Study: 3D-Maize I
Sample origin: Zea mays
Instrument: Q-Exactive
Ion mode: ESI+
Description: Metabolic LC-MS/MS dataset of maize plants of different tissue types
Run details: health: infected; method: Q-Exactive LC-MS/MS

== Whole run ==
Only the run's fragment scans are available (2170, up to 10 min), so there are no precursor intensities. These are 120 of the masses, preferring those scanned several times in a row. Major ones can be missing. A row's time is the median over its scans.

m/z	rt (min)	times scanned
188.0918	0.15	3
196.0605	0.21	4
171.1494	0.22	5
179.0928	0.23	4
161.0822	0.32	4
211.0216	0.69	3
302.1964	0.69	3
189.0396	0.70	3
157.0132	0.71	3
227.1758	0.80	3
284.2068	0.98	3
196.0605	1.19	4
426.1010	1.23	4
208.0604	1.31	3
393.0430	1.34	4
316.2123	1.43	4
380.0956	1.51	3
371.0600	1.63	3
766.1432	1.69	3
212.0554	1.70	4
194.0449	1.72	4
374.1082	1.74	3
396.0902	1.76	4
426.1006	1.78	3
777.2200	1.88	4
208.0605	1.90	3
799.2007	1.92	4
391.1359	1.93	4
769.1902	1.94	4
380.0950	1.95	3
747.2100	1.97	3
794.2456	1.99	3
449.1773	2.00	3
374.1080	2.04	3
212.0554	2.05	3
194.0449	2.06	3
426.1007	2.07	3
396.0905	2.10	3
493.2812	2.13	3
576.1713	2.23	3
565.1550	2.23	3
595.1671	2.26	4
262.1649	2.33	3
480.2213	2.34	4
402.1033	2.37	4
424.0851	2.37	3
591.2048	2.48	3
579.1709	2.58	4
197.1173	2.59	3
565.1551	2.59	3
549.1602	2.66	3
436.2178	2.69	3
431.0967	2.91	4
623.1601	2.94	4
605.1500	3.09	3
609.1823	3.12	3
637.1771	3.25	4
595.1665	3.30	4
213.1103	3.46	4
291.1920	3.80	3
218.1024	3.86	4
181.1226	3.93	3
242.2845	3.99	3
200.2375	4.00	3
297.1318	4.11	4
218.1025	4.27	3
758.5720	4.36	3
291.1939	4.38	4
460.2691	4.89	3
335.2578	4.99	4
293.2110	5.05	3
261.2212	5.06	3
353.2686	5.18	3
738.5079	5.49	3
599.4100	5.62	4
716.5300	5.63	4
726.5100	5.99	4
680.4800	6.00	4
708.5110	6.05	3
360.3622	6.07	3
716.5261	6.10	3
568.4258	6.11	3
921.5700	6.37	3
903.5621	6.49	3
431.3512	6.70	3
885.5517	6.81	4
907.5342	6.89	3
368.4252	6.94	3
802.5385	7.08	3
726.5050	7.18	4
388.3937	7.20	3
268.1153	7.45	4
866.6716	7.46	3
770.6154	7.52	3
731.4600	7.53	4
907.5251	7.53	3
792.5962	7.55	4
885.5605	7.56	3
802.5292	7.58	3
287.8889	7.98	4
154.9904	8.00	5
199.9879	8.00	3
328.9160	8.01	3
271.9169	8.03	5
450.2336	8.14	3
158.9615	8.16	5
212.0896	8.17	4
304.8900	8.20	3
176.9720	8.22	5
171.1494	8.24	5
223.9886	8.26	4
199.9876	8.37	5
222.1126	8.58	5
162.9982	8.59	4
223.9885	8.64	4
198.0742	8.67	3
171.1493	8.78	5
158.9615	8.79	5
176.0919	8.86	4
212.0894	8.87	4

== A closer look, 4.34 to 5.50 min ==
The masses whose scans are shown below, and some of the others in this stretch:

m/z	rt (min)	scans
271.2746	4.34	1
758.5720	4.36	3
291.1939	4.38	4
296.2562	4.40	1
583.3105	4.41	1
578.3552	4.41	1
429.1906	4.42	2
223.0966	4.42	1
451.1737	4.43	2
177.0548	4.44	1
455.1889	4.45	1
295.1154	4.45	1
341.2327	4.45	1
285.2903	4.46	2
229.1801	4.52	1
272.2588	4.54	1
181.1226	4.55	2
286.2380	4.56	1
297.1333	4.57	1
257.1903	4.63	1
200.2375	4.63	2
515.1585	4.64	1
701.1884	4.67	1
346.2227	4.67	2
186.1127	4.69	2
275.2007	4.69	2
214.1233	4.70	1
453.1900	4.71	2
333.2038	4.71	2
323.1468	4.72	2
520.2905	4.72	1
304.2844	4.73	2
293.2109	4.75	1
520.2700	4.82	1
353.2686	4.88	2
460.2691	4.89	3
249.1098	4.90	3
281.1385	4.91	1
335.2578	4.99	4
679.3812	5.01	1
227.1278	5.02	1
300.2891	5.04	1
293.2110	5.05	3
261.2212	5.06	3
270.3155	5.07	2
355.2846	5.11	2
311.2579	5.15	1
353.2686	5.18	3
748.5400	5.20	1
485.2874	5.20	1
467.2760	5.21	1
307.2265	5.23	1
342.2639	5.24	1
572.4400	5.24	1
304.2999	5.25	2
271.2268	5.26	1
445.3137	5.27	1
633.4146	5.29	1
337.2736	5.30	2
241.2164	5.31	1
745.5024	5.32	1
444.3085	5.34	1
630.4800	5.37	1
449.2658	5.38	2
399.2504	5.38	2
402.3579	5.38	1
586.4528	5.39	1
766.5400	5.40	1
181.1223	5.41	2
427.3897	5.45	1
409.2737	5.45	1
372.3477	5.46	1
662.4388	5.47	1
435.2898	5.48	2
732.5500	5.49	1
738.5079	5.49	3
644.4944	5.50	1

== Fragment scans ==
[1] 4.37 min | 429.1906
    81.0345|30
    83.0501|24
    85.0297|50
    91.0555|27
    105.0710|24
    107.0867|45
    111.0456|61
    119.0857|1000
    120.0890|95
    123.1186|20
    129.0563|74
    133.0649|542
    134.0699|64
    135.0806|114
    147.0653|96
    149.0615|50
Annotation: Best ion formula, uncertain: C24H29O7+. Estimated probability 0.74.
Peak assignments:
  147.0653 C6H11O4+
  135.0806 C9H11O+
  133.0649 C9H9O+
  119.0857 C9H11+
  107.0867 C8H11+

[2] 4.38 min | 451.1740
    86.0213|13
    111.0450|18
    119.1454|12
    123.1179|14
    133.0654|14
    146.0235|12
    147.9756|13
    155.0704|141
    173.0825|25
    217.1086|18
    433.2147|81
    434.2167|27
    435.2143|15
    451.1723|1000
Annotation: Best ion formula, uncertain: C24H28NaO7+. Another ion of the same compound would help confirm this. Estimated probability 0.72.
Peak assignments:
  451.1723 C24H28NaO7+ (precursor)
  155.0704 C8H11O3+
  133.0654 C9H9O+
  123.1179 C9H15+
  111.0450 C6H7O2+

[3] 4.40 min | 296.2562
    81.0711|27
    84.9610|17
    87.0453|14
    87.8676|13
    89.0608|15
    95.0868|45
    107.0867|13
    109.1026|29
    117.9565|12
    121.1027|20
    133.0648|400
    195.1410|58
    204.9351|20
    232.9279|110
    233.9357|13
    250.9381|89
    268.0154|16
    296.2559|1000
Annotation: Best ion formula, uncertain: C16H35NNaO2+. Another ion of the same compound would help confirm this.

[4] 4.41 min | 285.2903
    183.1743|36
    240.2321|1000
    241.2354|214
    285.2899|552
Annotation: Likely N-[3-(Dimethylamino)propyl]dodecanamide, CCCCCCCCCCCC(=O)NCCCN(C)C or a close isomer (C17H36N2O, [M+H]+). Estimated probability 0.90. Class: Fatty Acyls.
Peak assignments:
  285.2899 C17H37N2O+ (precursor)
  240.2321 C15H30NO+ (loss of C2H7N)

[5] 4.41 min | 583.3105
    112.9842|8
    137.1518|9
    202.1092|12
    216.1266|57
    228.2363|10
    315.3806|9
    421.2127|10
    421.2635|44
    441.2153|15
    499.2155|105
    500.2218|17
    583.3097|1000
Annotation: Composition C28H48NaO11+; not identified further. Another ion of the same compound would help confirm this.

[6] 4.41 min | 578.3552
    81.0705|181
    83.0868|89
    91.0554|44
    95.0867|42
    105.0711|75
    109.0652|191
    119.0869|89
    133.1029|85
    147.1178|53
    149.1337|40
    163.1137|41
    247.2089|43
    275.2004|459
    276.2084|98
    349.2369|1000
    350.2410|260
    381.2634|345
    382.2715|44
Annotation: Likely formula C28H48O11 ([M+NH4]+, ion C28H52NO11+).

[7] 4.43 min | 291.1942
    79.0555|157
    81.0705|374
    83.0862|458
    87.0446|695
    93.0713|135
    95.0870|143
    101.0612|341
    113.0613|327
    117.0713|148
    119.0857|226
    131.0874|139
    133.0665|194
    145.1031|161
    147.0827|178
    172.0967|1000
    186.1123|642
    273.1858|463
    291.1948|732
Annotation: Best ion formula, uncertain: C18H27O3+.

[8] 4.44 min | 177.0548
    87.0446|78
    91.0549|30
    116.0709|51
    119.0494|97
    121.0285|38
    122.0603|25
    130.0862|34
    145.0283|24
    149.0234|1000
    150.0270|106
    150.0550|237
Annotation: Best ion formula, uncertain: C10H9O3+. May be an in-source fragment. Estimated probability 0.69.
Peak assignments:
  149.0234 C8H5O3+ (loss of C2H4)
  119.0494 C8H7O+ (loss of C2H2O2)

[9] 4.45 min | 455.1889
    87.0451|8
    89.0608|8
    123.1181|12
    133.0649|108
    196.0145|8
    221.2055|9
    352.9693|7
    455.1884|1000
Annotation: Tentatively 1,4,7,14,17,20-hexaoxacyclohexacosane-8,13,21,26-tetrone, O=C1CCCCC(=O)OCCOCCOC(=O)CCCCC(=O)OCCOCCO1 (C20H32O10, [M+Na]+). Estimated probability 0.61. Class: Carboxylic acids and derivatives. Another ion of the same compound would help confirm this.
Peak assignments:
  455.1884 C20H32NaO10+ (precursor)
  133.0649 C9H9O+
  89.0608 C4H9O2+
  87.0451 C4H7O2+

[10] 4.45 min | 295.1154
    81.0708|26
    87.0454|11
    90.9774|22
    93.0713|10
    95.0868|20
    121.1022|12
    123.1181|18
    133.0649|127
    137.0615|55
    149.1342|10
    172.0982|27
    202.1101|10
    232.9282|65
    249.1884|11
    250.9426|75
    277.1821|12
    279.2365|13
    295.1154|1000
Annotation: Best ion formula, uncertain: C13H20NaO6+. Another ion of the same compound would help confirm this.

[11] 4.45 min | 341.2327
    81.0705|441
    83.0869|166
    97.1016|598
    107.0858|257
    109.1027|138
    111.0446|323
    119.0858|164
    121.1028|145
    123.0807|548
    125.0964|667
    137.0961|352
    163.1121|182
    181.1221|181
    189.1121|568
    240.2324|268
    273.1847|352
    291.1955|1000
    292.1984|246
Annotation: Tentatively the lipid FA 18:3;O3 methyl ester (C19H32O5, [M+H]+). Estimated probability 0.57.
Peak assignments:
  291.1955 C18H27O3+
  273.1847 C18H25O2+
  189.1121 C9H17O4+
  181.1221 C11H17O2+
  163.1121 C11H15O+
  137.0961 C9H13O+
  125.0964 C8H13O+
  123.0807 C8H11O+
  119.0858 C9H11+
  111.0446 C6H7O2+
  107.0858 C8H11+
  97.1016 C7H13+
  81.0705 C6H9+

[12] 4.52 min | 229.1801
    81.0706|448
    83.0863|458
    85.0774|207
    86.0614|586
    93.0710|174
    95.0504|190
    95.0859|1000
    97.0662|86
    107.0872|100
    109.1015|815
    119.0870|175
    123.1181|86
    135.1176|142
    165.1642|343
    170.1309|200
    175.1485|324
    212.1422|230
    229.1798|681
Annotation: Likely formula C13H24O3 ([M+H]+, ion C13H25O3+). Estimated probability 0.95.
Ranked candidates for C13H24O3 [M+H]+:
  12-keto tridecanoic acid, CC(=O)CCCCCCCCCCC(=O)O: 0.19
  something else: 0.81
Peak assignments:
  229.1798 C13H25O3+ (precursor)
  175.1485 C13H19+ (loss of 3 H2O)
  165.1642 C12H21+ (loss of CH2O2 + H2O)
  135.1176 C10H15+
  123.1181 C9H15+
  109.1015 C8H13+
  95.0859 C7H11+
  93.0710 C7H9+
  83.0863 C6H11+
  81.0706 C6H9+

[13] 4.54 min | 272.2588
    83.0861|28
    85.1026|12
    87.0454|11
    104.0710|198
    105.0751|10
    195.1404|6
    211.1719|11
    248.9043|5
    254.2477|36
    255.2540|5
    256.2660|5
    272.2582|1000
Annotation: Likely 2-(Dodecyldimethylammonio)acetate, CCCCCCCCCCCC[N+](C)(C)CC(=O)[O-] or a close isomer (C16H33NO2, [M+H]+). Estimated probability 0.76. Class: Carboxylic acids and derivatives.
Peak assignments:
  272.2582 C16H34NO2+ (precursor)
  254.2477 C16H32NO+ (loss of H2O)
  104.0710 C4H10NO2+
  83.0861 C6H11+

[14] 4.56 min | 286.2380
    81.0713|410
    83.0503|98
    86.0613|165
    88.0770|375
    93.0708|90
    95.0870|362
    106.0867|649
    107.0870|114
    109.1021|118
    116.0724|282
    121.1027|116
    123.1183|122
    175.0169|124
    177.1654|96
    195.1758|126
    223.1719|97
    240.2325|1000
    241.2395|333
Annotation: Composition C16H32NO3+; not identified further. Estimated probability 0.99.
Peak assignments:
  240.2325 C15H30NO+ (loss of CH2O2)
  195.1758 C13H23O+ (loss of C3H9NO2)
  109.1021 C8H13+
  106.0867 C4H12NO2+
  93.0708 C7H9+
  83.0503 C5H7O+

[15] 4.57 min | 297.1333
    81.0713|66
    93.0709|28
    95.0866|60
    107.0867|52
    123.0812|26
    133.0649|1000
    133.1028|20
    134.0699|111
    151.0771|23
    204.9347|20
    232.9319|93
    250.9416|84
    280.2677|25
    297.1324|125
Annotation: Likely formula C15H20O6 ([M+H]+, ion C15H21O6+). Estimated probability 0.84.
Peak assignments:
  297.1324 C15H21O6+ (precursor)
  133.0649 C9H9O+
  107.0867 C8H11+
  95.0866 C7H11+

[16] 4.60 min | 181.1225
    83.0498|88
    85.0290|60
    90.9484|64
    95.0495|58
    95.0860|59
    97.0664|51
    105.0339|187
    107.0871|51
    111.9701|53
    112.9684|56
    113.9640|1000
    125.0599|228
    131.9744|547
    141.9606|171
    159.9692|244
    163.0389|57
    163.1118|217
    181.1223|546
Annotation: Composition C11H17O2+; not identified further. A better scan would help confirm this. Much of the strong signal is not assigned to this ion.

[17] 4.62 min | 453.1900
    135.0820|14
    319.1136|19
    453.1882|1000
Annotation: Best ion formula, uncertain: C24H30NaO7+. A better scan would help confirm this.

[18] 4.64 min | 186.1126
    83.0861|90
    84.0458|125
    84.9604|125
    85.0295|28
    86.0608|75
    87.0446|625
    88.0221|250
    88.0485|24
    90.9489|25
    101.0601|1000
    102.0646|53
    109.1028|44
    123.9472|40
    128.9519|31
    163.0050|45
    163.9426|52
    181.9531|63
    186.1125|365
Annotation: Best ion formula, uncertain: C9H16NO3+. Estimated probability 0.78.
Peak assignments:
  186.1125 C9H16NO3+ (precursor)
  101.0601 C5H9O2+ (loss of C4H7NO)
  87.0446 C4H7O2+ (loss of C5H9NO)
  86.0608 C4H8NO+
  83.0861 C6H11+

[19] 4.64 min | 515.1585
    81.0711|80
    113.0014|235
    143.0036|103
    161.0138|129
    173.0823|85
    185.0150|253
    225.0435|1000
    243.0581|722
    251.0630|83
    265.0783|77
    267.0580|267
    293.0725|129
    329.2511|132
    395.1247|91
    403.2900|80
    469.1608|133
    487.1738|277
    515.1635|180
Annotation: Likely metal adduct ion. Estimated probability 0.52.

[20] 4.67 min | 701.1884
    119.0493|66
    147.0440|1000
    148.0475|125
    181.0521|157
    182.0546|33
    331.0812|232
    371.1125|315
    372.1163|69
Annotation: Best ion formula, uncertain: C37H33O14+. A better scan would help confirm this. Estimated probability 0.64.
Peak assignments:
  371.1125 C20H19O7+
  331.0812 C17H15O7+
  147.0440 C9H7O2+
  119.0493 C8H7O+

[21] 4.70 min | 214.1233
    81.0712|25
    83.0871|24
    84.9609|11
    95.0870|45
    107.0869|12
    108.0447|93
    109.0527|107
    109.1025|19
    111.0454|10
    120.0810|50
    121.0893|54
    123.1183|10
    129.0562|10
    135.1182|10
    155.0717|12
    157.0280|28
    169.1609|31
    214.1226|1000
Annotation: Likely formula C14H15NO ([M+H]+, ion C14H16NO+). Estimated probability 0.96. Class: Benzene and substituted derivatives.
Peak assignments:
  214.1226 C14H16NO+ (precursor)
  121.0893 C8H11N+•
  120.0810 C8H10N+ (loss of C6H6O)
  109.0527 C6H7NO+•
  108.0447 C6H6NO+

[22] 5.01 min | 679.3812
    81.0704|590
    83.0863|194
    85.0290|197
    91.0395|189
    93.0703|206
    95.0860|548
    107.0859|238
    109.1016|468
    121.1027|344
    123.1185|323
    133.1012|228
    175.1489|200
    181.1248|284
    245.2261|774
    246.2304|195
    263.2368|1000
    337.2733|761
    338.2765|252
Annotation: Small ions: 133.1012 C10H13+, 109.1016 C8H13+, 107.0859 C8H11+, 95.0860 C7H11+, 93.0703 C7H9+, 91.0395 C3H7O3+, 85.0290 C4H5O2+, 83.0863 C6H11+, 81.0704 C6H9+.

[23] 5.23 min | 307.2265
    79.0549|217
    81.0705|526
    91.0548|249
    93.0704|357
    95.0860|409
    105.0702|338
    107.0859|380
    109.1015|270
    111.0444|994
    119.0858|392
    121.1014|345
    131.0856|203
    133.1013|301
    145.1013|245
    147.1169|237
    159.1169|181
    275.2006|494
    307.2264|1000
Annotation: Composition C19H31O3+; not identified further. Estimated probability 1.00.
Peak assignments:
  307.2264 C19H31O3+ (precursor)
  275.2006 C18H27O2+ (loss of CH4O)
  159.1169 C12H15+
  147.1169 C11H15+
  145.1013 C11H13+
  133.1013 C10H13+
  131.0856 C10H11+
  121.1014 C9H13+
  119.0858 C9H11+
  111.0444 C6H7O2+
  109.1015 C8H13+
  107.0859 C8H11+
  105.0702 C8H9+
  95.0860 C7H11+
  93.0704 C7H9+
  91.0548 C7H7+
  81.0705 C6H9+
  79.0549 C6H7+

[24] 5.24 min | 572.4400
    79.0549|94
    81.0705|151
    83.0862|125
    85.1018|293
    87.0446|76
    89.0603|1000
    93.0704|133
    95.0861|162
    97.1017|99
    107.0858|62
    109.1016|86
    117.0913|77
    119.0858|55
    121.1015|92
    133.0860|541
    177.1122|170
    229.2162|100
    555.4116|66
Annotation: Likely formula C28H58O10 ([M+NH4]+, ion C28H62NO10+). Estimated probability 0.95. Class: Organooxygen compounds.
Ranked candidates for C28H58O10 [M+NH4]+:
  CCCCCCCCCCOCCOCCOCCOCCOCCOCCOCCOCCOCCO: 0.46
  CC(C)CCCCCCCOCCOCCOCCOCCOCCOCCOCCOCCOCCO: 0.05
  something else: 0.49
Peak assignments:
  555.4116 C28H59O10+ (loss of NH3)
  229.2162 C14H29O2+
  177.1122 C8H17O4+
  133.0860 C6H13O3+
  121.1015 C9H13+
  119.0858 C9H11+
  117.0913 C6H13O2+
  109.1016 C8H13+
  107.0858 C8H11+
  97.1017 C7H13+
  95.0861 C7H11+
  93.0704 C7H9+
  89.0603 C4H9O2+
  87.0446 C4H7O2+
  85.1018 C6H13+
  83.0862 C6H11+
  81.0705 C6H9+
  79.0549 C6H7+

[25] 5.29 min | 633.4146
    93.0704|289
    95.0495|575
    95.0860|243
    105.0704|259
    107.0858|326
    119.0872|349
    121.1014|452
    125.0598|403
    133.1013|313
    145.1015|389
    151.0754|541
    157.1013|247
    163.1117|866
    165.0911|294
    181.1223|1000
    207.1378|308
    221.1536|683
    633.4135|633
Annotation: Best ion formula, uncertain: C40H57O6+. Estimated probability 0.64.
Peak assignments:
  633.4135 C40H57O6+ (precursor)
  221.1536 C14H21O2+
  207.1378 C13H19O2+
  181.1223 C11H17O2+
  165.0911 C10H13O2+
  163.1117 C11H15O+
  157.1013 C12H13+
  151.0754 C9H11O2+
  145.1015 C11H13+
  133.1013 C10H13+
  125.0598 C7H9O2+
  121.1014 C9H13+
  107.0858 C8H11+
  105.0704 C8H9+
  95.0860 C7H11+
  95.0495 C6H7O+
  93.0704 C7H9+

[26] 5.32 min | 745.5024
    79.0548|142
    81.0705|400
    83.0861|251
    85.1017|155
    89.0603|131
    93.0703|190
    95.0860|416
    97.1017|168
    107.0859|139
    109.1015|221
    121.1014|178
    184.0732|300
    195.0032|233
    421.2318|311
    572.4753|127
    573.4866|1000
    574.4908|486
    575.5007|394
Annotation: Likely formula C40H73O10P ([M+H]+, ion C40H74O10P+). Estimated probability 0.95. Class: Glycerophospholipids.
Peak assignments:
  573.4866 C37H65O4+
  121.1014 C9H13+
  109.1015 C8H13+
  107.0859 C8H11+
  97.1017 C7H13+
  95.0860 C7H11+
  93.0703 C7H9+
  85.1017 C6H13+
  83.0861 C6H11+
  81.0705 C6H9+
  79.0548 C6H7+

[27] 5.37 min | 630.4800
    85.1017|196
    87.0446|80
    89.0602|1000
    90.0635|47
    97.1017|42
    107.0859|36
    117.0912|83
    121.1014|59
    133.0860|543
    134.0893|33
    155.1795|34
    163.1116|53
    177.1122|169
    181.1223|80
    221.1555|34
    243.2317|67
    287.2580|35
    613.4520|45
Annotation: Best ion formula, uncertain: C31H68NO11+. Estimated probability 0.78. Class: Organooxygen compounds.
Peak assignments:
  613.4520 C31H65O11+ (loss of NH3)
  243.2317 C15H31O2+
  181.1223 C11H17O2+
  177.1122 C8H17O4+
  163.1116 C11H15O+
  133.0860 C6H13O3+
  121.1014 C9H13+
  117.0912 C6H13O2+
  97.1017 C7H13+
  89.0602 C4H9O2+
  87.0446 C4H7O2+
  85.1017 C6H13+

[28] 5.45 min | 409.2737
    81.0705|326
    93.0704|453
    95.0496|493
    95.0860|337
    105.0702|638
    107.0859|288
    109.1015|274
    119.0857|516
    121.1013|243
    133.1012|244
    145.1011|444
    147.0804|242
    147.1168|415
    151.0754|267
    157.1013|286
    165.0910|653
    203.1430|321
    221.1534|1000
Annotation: Composition C27H37O3+; not identified further. Estimated probability 0.99. Class: Prenol lipids.
Peak assignments:
  221.1534 C14H21O2+
  203.1430 C14H19O+
  165.0910 C10H13O2+
  157.1013 C12H13+
  151.0754 C9H11O2+
  147.1168 C11H15+
  147.0804 C10H11O+
  145.1011 C11H13+
  133.1012 C10H13+
  121.1013 C9H13+
  119.0857 C9H11+
  109.1015 C8H13+
  107.0859 C8H11+
  105.0702 C8H9+
  95.0860 C7H11+
  95.0496 C6H7O+
  93.0704 C7H9+
  81.0705 C6H9+

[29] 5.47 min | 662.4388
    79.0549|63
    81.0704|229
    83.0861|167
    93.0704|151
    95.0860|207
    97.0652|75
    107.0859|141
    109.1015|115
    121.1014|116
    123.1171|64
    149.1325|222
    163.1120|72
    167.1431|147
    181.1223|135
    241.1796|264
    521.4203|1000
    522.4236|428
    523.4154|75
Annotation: Composition C34H65NO9P+; not identified further. Estimated probability 0.97. Class: Glycerophospholipids.
Peak assignments:
  521.4203 C32H57O5+
  241.1796 C14H25O3+
  181.1223 C11H17O2+
  167.1431 C11H19O+
  163.1120 C11H15O+
  149.1325 C11H17+
  123.1171 C9H15+
  121.1014 C9H13+
  109.1015 C8H13+
  107.0859 C8H11+
  97.0652 C6H9O+
  95.0860 C7H11+
  93.0704 C7H9+
  83.0861 C6H11+
  81.0704 C6H9+
  79.0549 C6H7+

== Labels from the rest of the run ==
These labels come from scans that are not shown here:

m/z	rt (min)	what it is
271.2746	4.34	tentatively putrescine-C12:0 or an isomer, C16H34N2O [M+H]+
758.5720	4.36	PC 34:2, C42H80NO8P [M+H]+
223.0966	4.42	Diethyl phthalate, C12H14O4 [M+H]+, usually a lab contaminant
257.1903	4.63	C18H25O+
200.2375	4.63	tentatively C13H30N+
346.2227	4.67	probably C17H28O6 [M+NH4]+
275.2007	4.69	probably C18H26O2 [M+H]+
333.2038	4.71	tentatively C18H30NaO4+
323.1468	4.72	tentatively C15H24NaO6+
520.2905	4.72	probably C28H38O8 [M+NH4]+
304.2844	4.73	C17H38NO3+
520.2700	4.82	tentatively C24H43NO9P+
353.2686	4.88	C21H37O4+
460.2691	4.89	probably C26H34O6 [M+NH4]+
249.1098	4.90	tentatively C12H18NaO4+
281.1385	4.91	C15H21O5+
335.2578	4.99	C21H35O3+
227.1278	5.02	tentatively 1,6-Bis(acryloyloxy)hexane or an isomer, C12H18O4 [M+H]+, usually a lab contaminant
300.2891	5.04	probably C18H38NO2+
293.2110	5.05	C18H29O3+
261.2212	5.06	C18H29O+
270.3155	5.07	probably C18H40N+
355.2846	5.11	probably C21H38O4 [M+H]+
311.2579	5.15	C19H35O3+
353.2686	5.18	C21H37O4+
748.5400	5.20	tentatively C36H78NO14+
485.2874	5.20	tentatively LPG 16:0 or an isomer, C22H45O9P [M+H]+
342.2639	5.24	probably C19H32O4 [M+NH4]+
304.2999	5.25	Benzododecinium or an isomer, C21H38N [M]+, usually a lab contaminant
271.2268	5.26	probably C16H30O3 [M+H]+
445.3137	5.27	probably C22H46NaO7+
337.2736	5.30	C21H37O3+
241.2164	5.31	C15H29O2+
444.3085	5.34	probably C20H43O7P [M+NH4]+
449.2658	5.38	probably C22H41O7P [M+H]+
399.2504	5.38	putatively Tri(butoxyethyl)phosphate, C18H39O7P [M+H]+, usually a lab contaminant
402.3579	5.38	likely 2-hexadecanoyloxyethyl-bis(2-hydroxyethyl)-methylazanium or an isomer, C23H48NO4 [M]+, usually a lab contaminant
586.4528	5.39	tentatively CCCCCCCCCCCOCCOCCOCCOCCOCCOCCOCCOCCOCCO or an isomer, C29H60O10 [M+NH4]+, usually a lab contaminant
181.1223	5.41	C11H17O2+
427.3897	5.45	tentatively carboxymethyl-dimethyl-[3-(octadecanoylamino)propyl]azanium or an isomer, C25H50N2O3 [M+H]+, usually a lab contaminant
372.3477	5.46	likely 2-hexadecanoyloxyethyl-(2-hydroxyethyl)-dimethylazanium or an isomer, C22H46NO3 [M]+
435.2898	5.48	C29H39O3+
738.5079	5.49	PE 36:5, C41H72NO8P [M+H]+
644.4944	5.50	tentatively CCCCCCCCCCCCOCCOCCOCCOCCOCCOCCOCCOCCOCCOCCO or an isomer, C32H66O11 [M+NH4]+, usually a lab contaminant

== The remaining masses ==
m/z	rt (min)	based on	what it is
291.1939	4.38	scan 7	tentatively C18H27O3+
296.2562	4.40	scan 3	tentatively C16H35NNaO2+
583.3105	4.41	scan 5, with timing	probably [M+Na]+ of the molecule that gives 578.3552 (C28H48O11)
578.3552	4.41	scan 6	probably C28H48O11 [M+NH4]+
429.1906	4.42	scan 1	tentatively C24H29O7+
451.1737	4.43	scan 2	tentatively C24H28NaO7+
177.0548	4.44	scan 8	tentatively C10H9O3+
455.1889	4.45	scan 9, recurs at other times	tentatively 1,4,7,14,17,20-hexaoxacyclohexacosane-8,13,21,26-tetrone, C20H32O10 [M+Na]+, usually a lab contaminant (perhaps background, or a peak's tail)
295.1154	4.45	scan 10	tentatively C13H20NaO6+
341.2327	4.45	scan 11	tentatively FA 18:3;O3 methyl ester, C19H32O5 [M+H]+
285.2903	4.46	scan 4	likely N-[3-(Dimethylamino)propyl]dodecanamide or an isomer, C17H36N2O [M+H]+, usually a lab contaminant
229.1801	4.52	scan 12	probably C13H24O3 [M+H]+
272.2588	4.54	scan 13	likely 2-(Dodecyldimethylammonio)acetate or an isomer, C16H33NO2 [M+H]+, usually a lab contaminant
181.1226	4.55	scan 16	probably C11H17O2+ (the spectrum may be mixed)
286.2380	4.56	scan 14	C16H32NO3+
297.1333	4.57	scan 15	probably C15H20O6 [M+H]+
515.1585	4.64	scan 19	probably a metal adduct ion
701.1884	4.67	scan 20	tentatively C37H33O14+
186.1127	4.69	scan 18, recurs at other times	tentatively C9H16NO3+ (perhaps background, or a peak's tail)
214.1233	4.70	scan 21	probably C14H15NO [M+H]+
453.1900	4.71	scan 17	tentatively C24H30NaO7+
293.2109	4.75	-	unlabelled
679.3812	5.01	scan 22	unlabelled
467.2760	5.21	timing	probably [M+H-H2O]+ of the molecule that gives 485.2874 (tentatively LPG 16:0 or an isomer)
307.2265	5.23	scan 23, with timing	probably [M+H-H2O]+ of the molecule that gives 342.2639 (C19H32O4)
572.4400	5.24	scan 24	probably C28H58O10 [M+NH4]+
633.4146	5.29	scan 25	tentatively C40H57O6+
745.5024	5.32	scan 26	probably C40H73O10P [M+H]+
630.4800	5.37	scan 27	tentatively C31H68NO11+, in a PEG-type series, so probably a contaminant
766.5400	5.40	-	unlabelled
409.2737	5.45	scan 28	C27H37O3+
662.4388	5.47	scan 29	C34H65NO9P+
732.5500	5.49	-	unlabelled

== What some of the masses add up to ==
- At 4.41 min, 2 masses probably come from one molecule, C28H48O11: 578.3552 [M+NH4]+ and 583.3105 [M+Na]+.
- At 5.20 min, 2 masses probably come from one molecule, tentatively LPG 16:0 or an isomer (C22H45O9P): 485.2874 [M+H]+ and 467.2760 [M+H-H2O]+.
- At 5.24 min, 2 masses probably come from one molecule, C19H32O4: 342.2639 [M+NH4]+ and 307.2265 [M+H-H2O]+.